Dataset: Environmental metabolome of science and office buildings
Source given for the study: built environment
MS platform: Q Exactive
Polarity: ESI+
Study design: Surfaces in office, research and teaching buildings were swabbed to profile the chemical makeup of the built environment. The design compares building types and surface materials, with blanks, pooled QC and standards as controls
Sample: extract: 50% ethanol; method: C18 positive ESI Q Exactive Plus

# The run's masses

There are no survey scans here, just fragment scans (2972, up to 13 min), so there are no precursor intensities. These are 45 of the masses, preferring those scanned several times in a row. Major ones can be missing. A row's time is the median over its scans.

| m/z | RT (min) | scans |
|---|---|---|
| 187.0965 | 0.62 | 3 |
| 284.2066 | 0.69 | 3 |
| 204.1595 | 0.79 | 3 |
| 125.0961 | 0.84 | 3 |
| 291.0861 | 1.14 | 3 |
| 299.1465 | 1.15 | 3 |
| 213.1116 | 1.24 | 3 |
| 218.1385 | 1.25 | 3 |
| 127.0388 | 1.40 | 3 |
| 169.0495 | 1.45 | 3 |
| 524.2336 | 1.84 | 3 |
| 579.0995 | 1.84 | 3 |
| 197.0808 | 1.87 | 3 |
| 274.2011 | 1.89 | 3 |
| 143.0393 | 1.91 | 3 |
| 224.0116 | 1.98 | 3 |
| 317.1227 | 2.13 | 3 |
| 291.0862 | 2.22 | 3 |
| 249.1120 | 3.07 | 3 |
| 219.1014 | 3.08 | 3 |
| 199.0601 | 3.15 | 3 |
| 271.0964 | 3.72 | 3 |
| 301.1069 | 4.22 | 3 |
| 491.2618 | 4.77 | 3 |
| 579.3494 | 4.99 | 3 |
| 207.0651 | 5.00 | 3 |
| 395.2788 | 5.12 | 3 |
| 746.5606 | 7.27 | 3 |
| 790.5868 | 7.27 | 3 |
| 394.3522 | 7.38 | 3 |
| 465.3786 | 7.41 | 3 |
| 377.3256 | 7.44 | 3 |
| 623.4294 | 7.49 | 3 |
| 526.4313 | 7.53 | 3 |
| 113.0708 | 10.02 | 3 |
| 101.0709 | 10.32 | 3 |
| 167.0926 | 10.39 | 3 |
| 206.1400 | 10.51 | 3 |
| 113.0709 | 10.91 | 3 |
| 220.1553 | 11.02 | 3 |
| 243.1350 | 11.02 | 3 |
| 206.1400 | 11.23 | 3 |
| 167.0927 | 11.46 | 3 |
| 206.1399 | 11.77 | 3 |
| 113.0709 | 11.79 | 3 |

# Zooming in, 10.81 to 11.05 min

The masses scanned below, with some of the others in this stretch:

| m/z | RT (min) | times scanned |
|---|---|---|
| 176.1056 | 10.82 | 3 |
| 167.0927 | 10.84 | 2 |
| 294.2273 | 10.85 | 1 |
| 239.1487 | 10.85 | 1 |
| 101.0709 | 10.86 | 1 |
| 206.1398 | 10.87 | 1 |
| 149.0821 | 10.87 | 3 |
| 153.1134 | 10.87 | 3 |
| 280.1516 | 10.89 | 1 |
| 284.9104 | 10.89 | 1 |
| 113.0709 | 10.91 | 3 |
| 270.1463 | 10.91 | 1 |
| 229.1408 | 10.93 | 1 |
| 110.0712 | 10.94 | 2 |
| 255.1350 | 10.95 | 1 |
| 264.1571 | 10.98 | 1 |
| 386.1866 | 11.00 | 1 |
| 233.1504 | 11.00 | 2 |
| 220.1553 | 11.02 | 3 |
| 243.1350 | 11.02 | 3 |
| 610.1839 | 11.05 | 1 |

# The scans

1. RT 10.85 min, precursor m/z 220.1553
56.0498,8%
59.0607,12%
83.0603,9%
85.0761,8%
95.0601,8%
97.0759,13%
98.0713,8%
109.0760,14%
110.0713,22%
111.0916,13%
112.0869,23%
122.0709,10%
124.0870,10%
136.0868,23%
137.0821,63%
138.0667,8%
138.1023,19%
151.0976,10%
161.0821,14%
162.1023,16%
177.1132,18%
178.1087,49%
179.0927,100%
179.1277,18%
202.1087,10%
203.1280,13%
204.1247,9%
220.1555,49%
Best ion formula, uncertain: C11H18N5+. Estimated probability 0.52.
Peak formulas, by exact mass:
220.1555: C11H18N5+ precursor
204.1247: C10H14N5+
203.1280: C11H15N4+
178.1087: C8H12N5+
162.1023: C9H12N3+
161.0821: C8H9N4+
151.0976: C7H11N4+
138.1023: C7H12N3+
137.0821: C6H9N4+
136.0868: C7H10N3+
124.0870: C6H10N3+
122.0709: C6H8N3+
112.0869: C5H10N3+
111.0916: C6H11N2+
110.0713: C5H8N3+
109.0760: C6H9N2+
98.0713: C4H8N3+
97.0759: C5H9N2+
95.0601: C5H7N2+
85.0761: C4H9N2+
83.0603: C4H7N2+
59.0607: C2H7N2+
56.0498: C3H6N+

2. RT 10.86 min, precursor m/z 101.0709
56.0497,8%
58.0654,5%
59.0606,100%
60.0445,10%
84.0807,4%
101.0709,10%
Ion C4H9N2O+, likely [M+H]+ of C4H8N2O; structure open. Estimated probability 0.80.
Peak formulas, by exact mass:
101.0709: C4H9N2O+ precursor
60.0445: C2H6NO+
59.0606: C2H7N2+
58.0654: C3H8N+
56.0497: C3H6N+

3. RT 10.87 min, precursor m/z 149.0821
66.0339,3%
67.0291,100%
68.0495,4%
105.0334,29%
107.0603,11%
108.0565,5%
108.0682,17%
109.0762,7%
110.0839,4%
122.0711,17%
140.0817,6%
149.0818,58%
Ion C7H9N4+, likely [M+H]+ of C7H8N4; structure open. Estimated probability 0.80.
Peak formulas, by exact mass:
149.0818: C7H9N4+ precursor
122.0711: C6H8N3+
109.0762: C6H9N2+
108.0682: C6H8N2+•
108.0565: C5H6N3+
107.0603: C6H7N2+
67.0291: C3H3N2+
Structure candidates for C7H8N4 [M+H]+, most likely first:
(4,6-Dimethylpyrimidin-2-yl)cyanamide, Cc1cc(C)nc(NC#N)n1, p=0.09
(2,6-dimethylpyrimidin-4-yl)cyanamide, Cc1cc(NC#N)nc(C)n1, p=0.09
5,7-dimethyl-[1,2,4]triazolo[1,5-a]pyrimidine, Cc1cc(C)n2ncnc2n1, p=0.06
not listed, p=0.76

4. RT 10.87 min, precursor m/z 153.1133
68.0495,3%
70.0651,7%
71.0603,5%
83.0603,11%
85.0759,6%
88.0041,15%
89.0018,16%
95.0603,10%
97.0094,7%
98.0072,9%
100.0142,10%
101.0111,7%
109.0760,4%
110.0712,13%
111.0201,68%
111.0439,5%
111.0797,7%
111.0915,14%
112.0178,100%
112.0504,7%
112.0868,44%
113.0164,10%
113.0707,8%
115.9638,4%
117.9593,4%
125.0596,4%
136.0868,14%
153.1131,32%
The ion is C7H13N4+. Some main peaks are unassigned, so the spectrum may be mixed.

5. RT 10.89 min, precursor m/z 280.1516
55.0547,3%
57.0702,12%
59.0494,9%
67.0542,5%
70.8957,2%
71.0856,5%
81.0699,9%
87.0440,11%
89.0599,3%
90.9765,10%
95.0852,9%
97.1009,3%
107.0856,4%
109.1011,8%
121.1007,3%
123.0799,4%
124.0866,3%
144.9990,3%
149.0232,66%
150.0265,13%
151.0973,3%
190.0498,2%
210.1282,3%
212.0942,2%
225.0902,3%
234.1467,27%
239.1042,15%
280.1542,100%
Tentative formulas, best first: C13H23NNaO4+ 0.11. Precursor loses CH2O2 to 234.1467. Fragments with one fitting formula: 124.0866 C6H10N3+, 123.0799 C8H11O+, 109.1011 C8H13+, 107.0856 C8H11+, 95.0852 C7H11+, 87.0440 C4H7O2+, 81.0699 C6H9+, 71.0856 C5H11+, 67.0542 C5H7+, 59.0494 C3H7O+, 57.0702 C4H9+.

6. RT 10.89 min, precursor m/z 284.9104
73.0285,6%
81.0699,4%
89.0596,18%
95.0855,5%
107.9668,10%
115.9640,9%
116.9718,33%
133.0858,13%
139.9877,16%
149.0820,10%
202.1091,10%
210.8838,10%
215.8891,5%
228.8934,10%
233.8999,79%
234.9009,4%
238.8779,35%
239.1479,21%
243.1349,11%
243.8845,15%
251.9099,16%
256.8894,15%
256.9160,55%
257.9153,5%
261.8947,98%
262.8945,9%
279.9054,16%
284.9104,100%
Reads as inorganic or metal-containing ion. Estimated probability 0.80.

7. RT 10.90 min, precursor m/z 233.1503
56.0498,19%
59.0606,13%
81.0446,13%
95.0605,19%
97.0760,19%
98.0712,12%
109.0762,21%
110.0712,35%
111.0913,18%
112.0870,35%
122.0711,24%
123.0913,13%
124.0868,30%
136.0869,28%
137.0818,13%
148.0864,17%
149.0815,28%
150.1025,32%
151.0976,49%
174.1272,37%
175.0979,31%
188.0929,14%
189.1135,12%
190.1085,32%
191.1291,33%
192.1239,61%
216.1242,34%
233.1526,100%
Precursor loses NH3 to 216.1242, C2H7N to 188.0929. Fragments with one fitting formula: 174.1272 C12H16N+, 151.0976 C7H11N4+, 150.1025 C8H12N3+, 148.0864 C8H10N3+, 137.0818 C6H9N4+, 136.0869 C7H10N3+, 124.0868 C6H10N3+, 122.0711 C6H8N3+, 112.0870 C5H10N3+, 111.0913 C6H11N2+, 110.0712 C5H8N3+, 98.0712 C4H8N3+, 97.0760 C5H9N2+, 59.0606 C2H7N2+, 56.0498 C3H6N+. Commonly read as 110.0712 (histidine immonium), though other structures fit.

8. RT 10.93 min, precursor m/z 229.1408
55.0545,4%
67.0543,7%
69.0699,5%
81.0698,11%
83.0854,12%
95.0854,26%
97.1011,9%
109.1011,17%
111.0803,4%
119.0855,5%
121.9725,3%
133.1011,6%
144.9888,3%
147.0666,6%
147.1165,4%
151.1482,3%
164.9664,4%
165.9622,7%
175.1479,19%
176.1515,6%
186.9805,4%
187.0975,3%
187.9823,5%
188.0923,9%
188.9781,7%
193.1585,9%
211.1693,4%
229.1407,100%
No annotation.

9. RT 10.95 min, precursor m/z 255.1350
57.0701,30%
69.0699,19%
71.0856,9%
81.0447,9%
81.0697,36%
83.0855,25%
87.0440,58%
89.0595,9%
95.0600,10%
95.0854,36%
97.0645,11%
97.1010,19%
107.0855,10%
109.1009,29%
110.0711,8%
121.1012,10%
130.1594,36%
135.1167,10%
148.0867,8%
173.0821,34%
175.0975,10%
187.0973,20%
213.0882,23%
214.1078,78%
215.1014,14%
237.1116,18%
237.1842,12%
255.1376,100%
Precursor loses C3H6 to 213.0882. Fragments with one fitting formula: 173.0821 C9H9N4+, 148.0867 C8H10N3+, 135.1167 C10H15+, 110.0711 C5H8N3+, 109.1009 C8H13+, 107.0855 C8H11+, 97.1010 C7H13+, 97.0645 C6H9O+, 95.0854 C7H11+, 95.0600 C5H7N2+, 89.0595 C4H9O2+, 87.0440 C4H7O2+, 83.0855 C6H11+, 81.0697 C6H9+, 81.0447 C4H5N2+, 71.0856 C5H11+, 69.0699 C5H9+, 57.0701 C4H9+.

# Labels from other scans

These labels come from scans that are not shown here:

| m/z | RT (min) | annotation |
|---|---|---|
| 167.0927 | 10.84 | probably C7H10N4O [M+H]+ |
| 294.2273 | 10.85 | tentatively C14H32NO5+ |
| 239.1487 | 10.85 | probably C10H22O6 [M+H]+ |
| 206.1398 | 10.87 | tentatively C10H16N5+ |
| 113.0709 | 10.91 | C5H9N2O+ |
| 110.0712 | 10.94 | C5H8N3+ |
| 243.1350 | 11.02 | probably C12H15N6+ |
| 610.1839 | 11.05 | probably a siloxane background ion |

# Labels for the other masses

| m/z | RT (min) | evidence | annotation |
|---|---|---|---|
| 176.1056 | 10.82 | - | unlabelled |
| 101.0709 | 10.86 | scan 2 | probably C4H8N2O [M+H]+ |
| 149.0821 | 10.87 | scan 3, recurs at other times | probably C7H8N4 [M+H]+ (perhaps background, or a peak's tail) |
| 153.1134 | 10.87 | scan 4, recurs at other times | probably C7H13N4+ (the spectrum may be mixed) (perhaps background, or a peak's tail) |
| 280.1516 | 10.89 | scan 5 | unlabelled |
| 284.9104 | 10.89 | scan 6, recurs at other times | probably an inorganic or metal-containing ion (perhaps background, or a peak's tail) |
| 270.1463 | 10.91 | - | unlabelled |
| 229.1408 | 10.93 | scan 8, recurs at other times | unlabelled (perhaps background, or a peak's tail) |
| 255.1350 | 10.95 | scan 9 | unlabelled |
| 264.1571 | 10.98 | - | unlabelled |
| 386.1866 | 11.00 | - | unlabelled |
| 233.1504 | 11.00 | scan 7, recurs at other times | unlabelled (perhaps background, or a peak's tail) |
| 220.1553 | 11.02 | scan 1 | tentatively C11H18N5+ |